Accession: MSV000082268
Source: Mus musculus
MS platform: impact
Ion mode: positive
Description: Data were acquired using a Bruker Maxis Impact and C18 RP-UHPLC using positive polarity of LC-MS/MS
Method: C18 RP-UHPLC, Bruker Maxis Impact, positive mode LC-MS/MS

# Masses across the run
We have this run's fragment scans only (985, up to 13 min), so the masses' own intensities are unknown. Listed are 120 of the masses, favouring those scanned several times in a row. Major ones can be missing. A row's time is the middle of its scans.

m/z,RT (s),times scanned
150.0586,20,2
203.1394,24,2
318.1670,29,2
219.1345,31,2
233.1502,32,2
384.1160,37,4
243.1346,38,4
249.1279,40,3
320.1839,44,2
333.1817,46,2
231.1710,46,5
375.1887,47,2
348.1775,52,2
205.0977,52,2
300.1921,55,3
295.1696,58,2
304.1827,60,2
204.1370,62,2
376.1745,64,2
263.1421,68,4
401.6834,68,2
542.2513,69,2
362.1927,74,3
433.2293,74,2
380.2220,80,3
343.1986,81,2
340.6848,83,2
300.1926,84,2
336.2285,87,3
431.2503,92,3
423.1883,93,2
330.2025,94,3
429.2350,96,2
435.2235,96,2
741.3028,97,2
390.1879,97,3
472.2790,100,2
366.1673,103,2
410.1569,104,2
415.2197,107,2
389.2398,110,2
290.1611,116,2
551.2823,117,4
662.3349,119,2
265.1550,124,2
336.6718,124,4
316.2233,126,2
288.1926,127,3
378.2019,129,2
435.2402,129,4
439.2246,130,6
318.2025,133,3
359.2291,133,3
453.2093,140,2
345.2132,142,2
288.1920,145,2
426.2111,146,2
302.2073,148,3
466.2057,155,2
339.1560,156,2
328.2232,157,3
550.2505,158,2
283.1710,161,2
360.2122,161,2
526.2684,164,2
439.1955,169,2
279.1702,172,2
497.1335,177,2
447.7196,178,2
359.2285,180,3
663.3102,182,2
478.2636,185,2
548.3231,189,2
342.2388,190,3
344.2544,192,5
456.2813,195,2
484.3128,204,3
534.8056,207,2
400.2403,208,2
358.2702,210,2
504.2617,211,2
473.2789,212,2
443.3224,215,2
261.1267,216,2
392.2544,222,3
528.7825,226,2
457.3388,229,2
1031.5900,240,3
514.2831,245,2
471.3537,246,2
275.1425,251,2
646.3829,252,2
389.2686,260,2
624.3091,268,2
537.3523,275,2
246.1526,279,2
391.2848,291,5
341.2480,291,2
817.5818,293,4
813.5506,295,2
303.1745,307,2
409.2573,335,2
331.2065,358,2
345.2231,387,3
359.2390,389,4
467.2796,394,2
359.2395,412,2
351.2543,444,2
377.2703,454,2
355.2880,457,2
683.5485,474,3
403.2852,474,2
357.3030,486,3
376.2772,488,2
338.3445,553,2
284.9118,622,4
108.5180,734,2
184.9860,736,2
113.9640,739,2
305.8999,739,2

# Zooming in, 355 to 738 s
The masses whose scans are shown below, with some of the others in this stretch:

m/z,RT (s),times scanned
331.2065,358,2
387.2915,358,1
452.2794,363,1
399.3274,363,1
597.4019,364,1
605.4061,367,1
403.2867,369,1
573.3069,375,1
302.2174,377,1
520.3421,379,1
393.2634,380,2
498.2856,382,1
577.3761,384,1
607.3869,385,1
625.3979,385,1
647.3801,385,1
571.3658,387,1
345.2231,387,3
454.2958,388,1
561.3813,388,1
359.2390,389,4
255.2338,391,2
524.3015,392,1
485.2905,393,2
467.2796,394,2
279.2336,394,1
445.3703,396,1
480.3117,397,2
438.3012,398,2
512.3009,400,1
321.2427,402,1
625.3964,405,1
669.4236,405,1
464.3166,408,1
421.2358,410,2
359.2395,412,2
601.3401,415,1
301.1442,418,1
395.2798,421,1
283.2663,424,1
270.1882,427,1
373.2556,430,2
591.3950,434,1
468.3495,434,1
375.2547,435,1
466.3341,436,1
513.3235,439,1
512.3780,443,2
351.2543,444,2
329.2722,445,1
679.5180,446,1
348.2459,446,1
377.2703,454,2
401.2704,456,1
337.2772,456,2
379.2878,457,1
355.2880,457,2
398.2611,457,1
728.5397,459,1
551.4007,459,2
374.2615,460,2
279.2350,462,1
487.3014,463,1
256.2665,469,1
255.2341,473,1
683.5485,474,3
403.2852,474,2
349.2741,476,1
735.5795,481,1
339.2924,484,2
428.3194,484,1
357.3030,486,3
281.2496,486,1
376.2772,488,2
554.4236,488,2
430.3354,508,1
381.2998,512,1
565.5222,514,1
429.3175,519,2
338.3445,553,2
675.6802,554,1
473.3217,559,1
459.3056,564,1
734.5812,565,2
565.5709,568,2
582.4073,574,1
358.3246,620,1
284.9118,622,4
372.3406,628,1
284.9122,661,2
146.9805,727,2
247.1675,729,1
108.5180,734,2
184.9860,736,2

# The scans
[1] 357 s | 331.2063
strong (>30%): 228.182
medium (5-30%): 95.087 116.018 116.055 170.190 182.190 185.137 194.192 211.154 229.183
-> By mass alone: 170.190 C11H24N+, 95.087 C7H11+. Tentative formulas, best first: C16H31N2O3S+ 0.47.

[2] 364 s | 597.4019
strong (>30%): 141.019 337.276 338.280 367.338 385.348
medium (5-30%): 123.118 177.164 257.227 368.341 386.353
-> Best ion formula, uncertain: C33H57O9+.
Assigned peaks:
- 123.118 C9H15+
- 141.019 C6H5O4+
- 177.164 C13H21+
- 257.227 C19H29+
- 337.276 C21H37O3+
- 367.338 C27H43+
- 385.348 C27H45O+

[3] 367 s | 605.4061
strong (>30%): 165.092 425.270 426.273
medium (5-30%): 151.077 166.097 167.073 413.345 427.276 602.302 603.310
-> Best ion formula, uncertain: C35H57O8+.
Assigned peaks:
- 151.077 C9H11O2+
- 165.092 C10H13O2+
- 413.345 C28H45O2+

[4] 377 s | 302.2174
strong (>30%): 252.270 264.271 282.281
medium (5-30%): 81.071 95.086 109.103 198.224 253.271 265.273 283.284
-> Best ion formula, uncertain: C16H32NO2S+. Some main peaks are unassigned, so the spectrum may be mixed.

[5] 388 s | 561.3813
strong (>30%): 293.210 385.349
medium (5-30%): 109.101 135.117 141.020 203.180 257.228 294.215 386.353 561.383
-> Best ion formula, uncertain: C33H53O7+.
Assigned peaks:
- 109.101 C8H13+
- 135.117 C10H15+
- 141.020 C6H5O4+
- 203.180 C15H23+
- 257.228 C19H29+
- 293.210 C18H29O3+
- 385.349 C27H45O+
- 561.383 C33H53O7+ (precursor)

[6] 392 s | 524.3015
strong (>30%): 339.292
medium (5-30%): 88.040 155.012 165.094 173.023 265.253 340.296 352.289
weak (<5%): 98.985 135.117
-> C24H46NO9P, [M+H]+: LPS 18:1 or an isomer (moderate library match).
Assigned peaks:
- 88.040 C3H6NO2+
- 98.985 H4O4P+
- 265.253 C18H33O+
- 339.292 C21H39O3+

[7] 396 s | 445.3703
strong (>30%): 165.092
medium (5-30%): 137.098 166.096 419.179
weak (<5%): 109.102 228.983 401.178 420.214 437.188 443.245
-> Best ion formula, uncertain: C29H49O3+. This scan alone may not settle the call.
Assigned peaks:
- 165.092 C10H13O2+

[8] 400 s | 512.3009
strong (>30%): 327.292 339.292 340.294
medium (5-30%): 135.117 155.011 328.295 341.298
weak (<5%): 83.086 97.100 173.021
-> Composition C23H47NO9P+; not identified further. This scan alone may not settle the call.
Assigned peaks:
- 83.086 C6H11+
- 97.100 C7H13+
- 135.117 C10H15+
- 173.021 C3H10O6P+
- 327.292 C20H39O3+
- 339.292 C21H39O3+

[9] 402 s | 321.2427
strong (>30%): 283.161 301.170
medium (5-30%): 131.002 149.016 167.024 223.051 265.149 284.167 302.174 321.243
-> Best ion formula, uncertain: C18H34NaO3+. This ion alone may not settle the call. Some main peaks are unassigned, so the spectrum may be mixed.

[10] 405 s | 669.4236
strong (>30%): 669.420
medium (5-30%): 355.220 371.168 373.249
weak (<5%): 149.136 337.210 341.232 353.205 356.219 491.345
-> C34H62NaO11+; most likely C34H62O11 as [M+Na]+. No structure assigned. This ion alone may not settle the call.

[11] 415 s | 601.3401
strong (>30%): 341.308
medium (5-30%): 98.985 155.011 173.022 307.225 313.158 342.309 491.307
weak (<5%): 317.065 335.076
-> Likely the lipid LPI 18:0 (C27H53O12P, [M+H]+).
Assigned peaks:
- 98.985 H4O4P+
- 307.225 C19H31O3+
- 335.076 C9H20O11P+
- 341.308 C21H41O3+

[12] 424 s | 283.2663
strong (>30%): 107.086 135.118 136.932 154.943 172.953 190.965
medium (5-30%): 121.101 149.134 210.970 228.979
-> Best ion formula, uncertain: C18H35O2+. This scan alone may not settle the call. Some main peaks are unassigned, so the spectrum may be mixed.

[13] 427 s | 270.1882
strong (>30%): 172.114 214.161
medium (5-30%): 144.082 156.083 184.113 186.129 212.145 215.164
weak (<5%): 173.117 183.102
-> Best ion formula, uncertain: C18H24NO+. This scan alone may not settle the call.
Assigned peaks:
- 144.082 C10H10N+
- 156.083 C11H10N+
- 172.114 C12H14N+
- 184.113 C13H14N+
- 186.129 C13H16N+
- 212.145 C15H18N+
- 214.161 C15H20N+

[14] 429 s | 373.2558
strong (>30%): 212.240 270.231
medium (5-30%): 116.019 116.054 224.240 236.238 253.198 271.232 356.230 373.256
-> Best ion formula, uncertain: C19H37N2O3S+.
Possible structures for C19H36N2O3S [M+H]+ (probability):
- CCCCCCCCCCCCCC1NC(C(=O)NCC(=O)O)CS1 (in silico): 0.17
- not listed: 0.83
Assigned peaks:
- 116.054 C5H10NS+
- 224.240 C15H30N+
- 236.238 C16H30N+
- 253.198 C16H29S+
- 356.230 C19H34NO3S+
- 373.256 C19H37N2O3S+ (precursor)

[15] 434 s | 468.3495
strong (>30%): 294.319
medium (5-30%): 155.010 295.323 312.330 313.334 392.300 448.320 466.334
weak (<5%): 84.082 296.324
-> Likely the lipid LPE O-18:0 (C23H50NO6P, [M+H]+).
Assigned peaks:
- 155.010 C3H8O5P+
- 294.319 C20H40N+

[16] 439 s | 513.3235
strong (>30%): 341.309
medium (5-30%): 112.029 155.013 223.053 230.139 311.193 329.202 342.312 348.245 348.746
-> A weak lead: LPG 18:0, C24H49O9P, [M+H]+.
Assigned peaks:
- 341.309 C21H41O3+

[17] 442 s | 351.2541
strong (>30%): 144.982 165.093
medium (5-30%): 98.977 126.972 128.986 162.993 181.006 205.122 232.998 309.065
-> Composition C19H36NaO4+; not identified further. This ion alone may not settle the call.

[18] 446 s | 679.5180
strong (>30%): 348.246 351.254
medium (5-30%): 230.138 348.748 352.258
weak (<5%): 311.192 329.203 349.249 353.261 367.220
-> Likely the lipid MG 16:1 (C19H36O4, [2M+Na]+). This ion alone may not settle the call.

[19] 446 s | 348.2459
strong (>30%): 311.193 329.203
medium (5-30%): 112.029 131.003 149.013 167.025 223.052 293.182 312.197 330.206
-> No confident match or formula.

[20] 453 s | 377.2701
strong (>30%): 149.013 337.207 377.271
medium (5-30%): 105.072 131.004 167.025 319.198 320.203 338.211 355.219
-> Composition C21H38NaO4+; not identified further. This ion alone may not settle the call. Some main peaks are unassigned, so the spectrum may be mixed.

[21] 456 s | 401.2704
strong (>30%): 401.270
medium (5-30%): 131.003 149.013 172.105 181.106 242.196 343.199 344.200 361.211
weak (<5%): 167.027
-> Composition C23H38NaO4+; not identified further. This ion alone may not settle the call.

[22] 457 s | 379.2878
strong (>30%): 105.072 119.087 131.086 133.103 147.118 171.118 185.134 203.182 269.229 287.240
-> C23H39O4+; most likely C23H38O4 as [M+H]+. No structure assigned.
Assigned peaks:
- 105.072 C8H9+
- 119.087 C9H11+
- 131.086 C10H11+
- 147.118 C11H15+
- 171.118 C13H15+
- 185.134 C14H17+
- 203.182 C15H23+
- 269.229 C20H29+
- 287.240 C20H31O+

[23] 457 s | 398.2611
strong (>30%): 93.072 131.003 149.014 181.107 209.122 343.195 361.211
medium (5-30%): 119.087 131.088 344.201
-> By mass alone: 93.072 C7H9+.

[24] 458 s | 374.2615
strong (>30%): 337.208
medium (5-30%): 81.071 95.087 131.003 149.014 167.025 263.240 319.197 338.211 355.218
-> By mass alone: 95.087 C7H11+, 81.071 C6H9+.

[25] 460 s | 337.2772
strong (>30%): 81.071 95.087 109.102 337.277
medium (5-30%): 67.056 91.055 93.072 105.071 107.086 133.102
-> A weak lead: MG 18:2, C21H38O4, [M+H-H2O]+.
Assigned peaks:
- 67.056 C5H7+
- 81.071 C6H9+
- 91.055 C7H7+
- 93.072 C7H9+
- 95.087 C7H11+
- 105.071 C8H9+
- 107.086 C8H11+
- 109.102 C8H13+
- 133.102 C10H13+
- 337.277 C21H37O3+ (precursor)

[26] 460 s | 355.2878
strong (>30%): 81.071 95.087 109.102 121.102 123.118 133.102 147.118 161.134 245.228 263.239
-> Comes out with scan 25, and the two masses fit one molecule, C21H38O4, as [M+H-H2O]+ there and [M+H]+ here. That would make the ion C21H39O4+.
Assigned peaks:
- 81.071 C6H9+
- 95.087 C7H11+
- 109.102 C8H13+
- 121.102 C9H13+
- 123.118 C9H15+
- 133.102 C10H13+
- 147.118 C11H15+
- 161.134 C12H17+
- 245.228 C18H29+
- 263.239 C18H31O+

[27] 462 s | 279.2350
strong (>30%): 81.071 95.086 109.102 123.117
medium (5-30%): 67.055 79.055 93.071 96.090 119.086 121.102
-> Best ion formula, uncertain: C18H31O2+.
Assigned peaks:
- 67.055 C5H7+
- 79.055 C6H7+
- 81.071 C6H9+
- 93.071 C7H9+
- 95.086 C7H11+
- 109.102 C8H13+
- 119.086 C9H11+
- 121.102 C9H13+
- 123.117 C9H15+

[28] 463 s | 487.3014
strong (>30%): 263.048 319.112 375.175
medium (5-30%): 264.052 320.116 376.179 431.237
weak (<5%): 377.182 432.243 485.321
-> [M+H]+ of C29H43O4P; best candidate, uncertain: CC(C)(C)c1cc2c(c(C(C)(C)C)c1)OP(=O)(O)Oc1c(cc(C(C)(C)C)cc1C(C)(C)C)C2.
Possible structures for C29H43O4P [M+H]+ (probability):
- CC(C)(C)c1cc2c(c(C(C)(C)C)c1)OP(=O)(O)Oc1c(cc(C(C)(C)C)cc1C(C)(C)C)C2: 0.58
- not listed: 0.42
Assigned peaks:
- 319.112 C17H20O4P+
- 375.175 C21H28O4P+
- 431.237 C25H36O4P+

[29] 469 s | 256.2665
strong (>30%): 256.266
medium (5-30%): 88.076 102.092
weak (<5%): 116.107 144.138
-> [M+H]+ of C16H33NO; a weak lead is Palmitamide, CCCCCCCCCCCCCCCC(N)=O or something close to it. This scan alone may not settle the call.
Possible structures for C16H33NO [M+H]+ (probability):
- Palmitamide, CCCCCCCCCCCCCCCC(N)=O: 0.24
- N-ethyltetradecanamide, CCCCCCCCCCCCCC(=O)NCC: 0.04
- not listed: 0.72
Assigned peaks:
- 88.076 C4H10NO+
- 102.092 C5H12NO+
- 116.107 C6H14NO+
- 144.138 C8H18NO+
- 256.266 C16H34NO+ (precursor)

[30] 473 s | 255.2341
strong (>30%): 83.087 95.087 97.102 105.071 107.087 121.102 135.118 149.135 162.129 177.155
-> Best ion formula, uncertain: C16H31O2+. This scan alone may not settle the call.
Assigned peaks:
- 83.087 C6H11+
- 95.087 C7H11+
- 97.102 C7H13+
- 105.071 C8H9+
- 107.087 C8H11+
- 121.102 C9H13+
- 135.118 C10H15+

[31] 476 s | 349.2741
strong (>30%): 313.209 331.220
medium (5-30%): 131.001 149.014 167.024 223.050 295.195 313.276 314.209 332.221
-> Best ion formula, uncertain: C20H38NaO3+. This ion alone may not settle the call. Some main peaks are unassigned, so the spectrum may be mixed.

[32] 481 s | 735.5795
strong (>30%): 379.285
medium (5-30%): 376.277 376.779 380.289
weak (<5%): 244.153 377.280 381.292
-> Best ion formula, uncertain: C42H80NaO8+. This scan alone may not settle the call.

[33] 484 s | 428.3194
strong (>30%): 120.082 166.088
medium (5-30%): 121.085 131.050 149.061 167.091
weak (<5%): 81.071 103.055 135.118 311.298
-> A weak lead: FA 18:2 amide of phenylalanine, C27H41NO3, [M+H]+. This scan alone may not settle the call.
Assigned peaks:
- 131.050 C9H7O+
- 149.061 C9H9O2+
- 166.088 C9H12NO2+

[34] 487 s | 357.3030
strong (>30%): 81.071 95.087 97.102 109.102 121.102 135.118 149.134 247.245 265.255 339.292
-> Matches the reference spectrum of MG 18:1: C21H40O4, ion [M+H]+. Double-bond position and branching are not determined.
Assigned peaks:
- 81.071 C6H9+
- 95.087 C7H11+
- 97.102 C7H13+
- 109.102 C8H13+
- 121.102 C9H13+
- 135.118 C10H15+
- 149.134 C11H17+
- 247.245 C18H31+
- 265.255 C18H33O+
- 339.292 C21H39O3+

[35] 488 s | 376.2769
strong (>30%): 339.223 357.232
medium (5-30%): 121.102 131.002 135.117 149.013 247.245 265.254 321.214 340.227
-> By mass alone: 121.102 C9H13+.

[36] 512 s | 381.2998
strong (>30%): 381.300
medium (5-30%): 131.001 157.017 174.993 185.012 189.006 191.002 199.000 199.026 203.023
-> Best ion formula, uncertain: C21H42NaO4+. This ion alone may not settle the call.

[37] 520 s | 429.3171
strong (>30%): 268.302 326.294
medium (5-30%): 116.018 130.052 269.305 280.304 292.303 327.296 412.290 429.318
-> C23H45N2O3S+; most likely C23H44N2O3S as [M+H]+. No structure assigned.
Possible structures for C23H44N2O3S [M+H]+ (probability):
- CCCCCCCCCCCCCCCCCC1NC(C(=O)NCC(=O)O)CS1 (in silico): 0.10
- CCCCCCCCC=CCCCCCCCCNC(CS)C(=O)NCC(=O)O (in silico): 0.07
- not listed: 0.83
Assigned peaks:
- 116.018 C4H6NOS+
- 130.052 C5H8NO3+
- 268.302 C18H38N+
- 292.303 C20H38N+
- 412.290 C23H42NO3S+

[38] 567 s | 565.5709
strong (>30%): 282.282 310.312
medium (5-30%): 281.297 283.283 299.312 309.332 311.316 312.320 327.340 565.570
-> [M+H]+ of C36H72N2O2; a weak lead is N-[2-(hexadecanoylamino)ethyl]octadecanamide, CCCCCCCCCCCCCCCCCC(=O)NCCNC(=O)CCCCCCCCCCCCCCC or something close to it. This scan alone may not settle the call.
Assigned peaks:
- 281.297 C18H37N2+
- 282.282 C18H36NO+
- 310.312 C20H40NO+
- 327.340 C20H43N2O+
- 565.570 C36H73N2O2+ (precursor)

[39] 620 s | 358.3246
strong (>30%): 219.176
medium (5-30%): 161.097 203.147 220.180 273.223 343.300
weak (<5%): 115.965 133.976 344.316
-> Tentative formulas, best first: C23H40N3+ 0.13.

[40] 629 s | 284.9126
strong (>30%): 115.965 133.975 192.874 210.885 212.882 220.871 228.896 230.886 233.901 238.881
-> Reads as inorganic or metal-containing ion.

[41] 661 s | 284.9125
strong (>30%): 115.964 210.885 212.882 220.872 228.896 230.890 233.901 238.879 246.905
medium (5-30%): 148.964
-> Reads as inorganic or metal-containing ion.

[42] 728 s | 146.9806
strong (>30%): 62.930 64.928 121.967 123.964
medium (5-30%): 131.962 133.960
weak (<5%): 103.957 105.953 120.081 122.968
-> Reads as inorganic or metal-containing ion.

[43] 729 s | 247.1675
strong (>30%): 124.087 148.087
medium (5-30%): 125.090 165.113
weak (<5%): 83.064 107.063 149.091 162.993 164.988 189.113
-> Best ion formula, uncertain: C12H19N6+.
Assigned peaks:
- 124.087 C6H10N3+
- 148.087 C8H10N3+
- 165.113 C8H13N4+

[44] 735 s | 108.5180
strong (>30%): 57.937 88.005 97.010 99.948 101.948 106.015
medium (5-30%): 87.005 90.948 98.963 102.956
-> Reads as inorganic or metal-containing ion. This scan alone may not settle the call.

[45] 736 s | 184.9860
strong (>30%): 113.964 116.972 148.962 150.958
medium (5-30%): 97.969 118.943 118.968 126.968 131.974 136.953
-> Reads as inorganic or metal-containing ion.

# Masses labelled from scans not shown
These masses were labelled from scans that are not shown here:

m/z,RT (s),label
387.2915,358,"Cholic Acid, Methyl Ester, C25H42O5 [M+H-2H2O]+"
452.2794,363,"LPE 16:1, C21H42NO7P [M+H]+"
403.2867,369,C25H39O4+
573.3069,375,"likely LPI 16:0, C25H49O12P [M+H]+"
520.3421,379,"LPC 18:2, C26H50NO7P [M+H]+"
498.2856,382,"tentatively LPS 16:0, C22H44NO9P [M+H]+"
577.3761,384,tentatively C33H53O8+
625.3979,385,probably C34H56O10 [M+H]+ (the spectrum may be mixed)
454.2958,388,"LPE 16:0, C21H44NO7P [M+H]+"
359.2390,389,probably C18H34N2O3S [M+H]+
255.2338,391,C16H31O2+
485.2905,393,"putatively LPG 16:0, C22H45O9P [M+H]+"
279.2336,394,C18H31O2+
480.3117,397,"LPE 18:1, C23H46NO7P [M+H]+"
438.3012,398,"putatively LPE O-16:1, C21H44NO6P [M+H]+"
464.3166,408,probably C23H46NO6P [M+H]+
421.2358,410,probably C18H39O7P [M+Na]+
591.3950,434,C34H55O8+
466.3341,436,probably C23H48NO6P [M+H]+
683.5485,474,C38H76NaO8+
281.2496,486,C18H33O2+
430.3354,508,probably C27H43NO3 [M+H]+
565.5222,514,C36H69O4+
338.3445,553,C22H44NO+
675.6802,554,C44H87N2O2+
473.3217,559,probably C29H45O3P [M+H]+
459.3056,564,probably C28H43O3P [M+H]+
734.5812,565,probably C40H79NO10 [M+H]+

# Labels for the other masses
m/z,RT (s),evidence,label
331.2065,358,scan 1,unknown
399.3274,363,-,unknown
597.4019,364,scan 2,tentatively C33H57O9+
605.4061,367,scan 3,tentatively C35H57O8+
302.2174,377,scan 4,tentatively C16H32NO2S+ (the spectrum may be mixed)
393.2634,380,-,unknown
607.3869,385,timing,probably [M+H-H2O]+ of the molecule that gives 625.3979 (C34H56O10)
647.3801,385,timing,probably [M+Na]+ of the molecule that gives 625.3979 (C34H56O10)
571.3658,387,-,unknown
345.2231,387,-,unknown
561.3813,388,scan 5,tentatively C33H53O7+
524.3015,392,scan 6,"tentatively LPS 18:1 or an isomer, C24H46NO9P [M+H]+"
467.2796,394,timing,probably [M+H-H2O]+ of the molecule that gives 485.2905 (putatively LPG 16:0)
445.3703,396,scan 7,tentatively C29H49O3+
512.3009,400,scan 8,probably C23H47NO9P+
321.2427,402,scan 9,tentatively C18H34NaO3+ (the spectrum may be mixed)
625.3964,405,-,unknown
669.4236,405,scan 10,probably C34H62O11 [M+Na]+
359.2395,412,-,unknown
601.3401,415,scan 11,"likely LPI 18:0, C27H53O12P [M+H]+"
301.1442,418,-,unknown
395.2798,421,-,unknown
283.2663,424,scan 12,tentatively C18H35O2+ (the spectrum may be mixed)
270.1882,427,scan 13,tentatively C18H24NO+
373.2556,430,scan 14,tentatively C19H37N2O3S+
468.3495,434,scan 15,"likely LPE O-18:0, C23H50NO6P [M+H]+"
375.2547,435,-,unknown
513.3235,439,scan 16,"tentatively LPG 18:0, C24H49O9P [M+H]+"
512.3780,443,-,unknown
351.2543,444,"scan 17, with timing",probably [M+Na]+ of the molecule that gives 679.5180 (likely MG 16:1)
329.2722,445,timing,probably [M+H]+ of the molecule that gives 679.5180 (likely MG 16:1)
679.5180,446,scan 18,"likely MG 16:1, C19H36O4 [2M+Na]+"
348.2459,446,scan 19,unknown
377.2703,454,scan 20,probably C21H38NaO4+ (the spectrum may be mixed)
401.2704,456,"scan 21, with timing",probably [M+Na]+ of the molecule that gives 379.2878 (C23H38O4)
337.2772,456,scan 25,"tentatively MG 18:2, C21H38O4 [M+H-H2O]+"
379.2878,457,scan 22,probably C23H38O4 [M+H]+
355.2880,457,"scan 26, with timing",probably [M+H]+ of the molecule that gives 337.2772 (tentatively MG 18:2)
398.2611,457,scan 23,unknown
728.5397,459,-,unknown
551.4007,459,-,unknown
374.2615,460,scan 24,unknown
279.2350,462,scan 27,tentatively C18H31O2+
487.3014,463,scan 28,"tentatively CC(C)(C)c1cc2c(c(C(C)(C)C)c1)OP(=O)(O)Oc1c(cc(C(C)(C)C)cc1C(C)(C)C)C2, C29H43O4P [M+H]+, usually a lab contaminant"
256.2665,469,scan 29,"tentatively Palmitamide or an isomer, C16H33NO [M+H]+, usually a lab contaminant"
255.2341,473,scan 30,tentatively C16H31O2+
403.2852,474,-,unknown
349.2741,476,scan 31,tentatively C20H38NaO3+ (the spectrum may be mixed)
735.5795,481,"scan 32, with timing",probably [2M+Na]+ of the molecule that gives 357.3030 (putatively MG 18:1)
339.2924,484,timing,probably [M+H-H2O]+ of the molecule that gives 357.3030 (putatively MG 18:1)
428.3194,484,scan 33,"tentatively FA 18:2 amide of phenylalanine, C27H41NO3 [M+H]+"
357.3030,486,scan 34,"putatively MG 18:1, C21H40O4 [M+H]+"
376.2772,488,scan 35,unknown
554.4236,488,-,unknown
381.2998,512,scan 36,tentatively C21H42NaO4+
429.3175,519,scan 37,probably C23H44N2O3S [M+H]+
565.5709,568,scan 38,"tentatively N-[2-(hexadecanoylamino)ethyl]octadecanamide or an isomer, C36H72N2O2 [M+H]+, usually a lab contaminant"
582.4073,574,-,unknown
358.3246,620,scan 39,unknown
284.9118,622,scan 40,probably an inorganic or metal-containing ion
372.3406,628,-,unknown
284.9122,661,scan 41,probably an inorganic or metal-containing ion
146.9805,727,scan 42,probably an inorganic or metal-containing ion
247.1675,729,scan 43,tentatively C12H19N6+
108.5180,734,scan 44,probably an inorganic or metal-containing ion
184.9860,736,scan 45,probably an inorganic or metal-containing ion

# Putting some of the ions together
- At 385 s, 3 masses probably come from one molecule, C34H56O10: 625.3979 [M+H]+, 647.3801 [M+Na]+ and 607.3869 [M+H-H2O]+.
- At 393 s, 2 masses probably come from one molecule, putatively LPG 16:0 (C22H45O9P): 485.2905 [M+H]+ and 467.2796 [M+H-H2O]+.
- At 446 s, 3 masses probably come from one molecule, likely MG 16:1 (C19H36O4): 679.5180 [2M+Na]+, 329.2722 [M+H]+ and 351.2543 [M+Na]+.
- At 456 s, 2 masses probably come from one molecule, tentatively MG 18:2 (C21H38O4): 337.2772 [M+H-H2O]+ and 355.2880 [M+H]+.
- At 457 s, 2 masses probably come from one molecule, C23H38O4: 379.2878 [M+H]+ and 401.2704 [M+Na]+.
- At 486 s, 3 masses probably come from one molecule, putatively MG 18:1 (C21H40O4): 357.3030 [M+H]+, 339.2924 [M+H-H2O]+ and 735.5795 [2M+Na]+.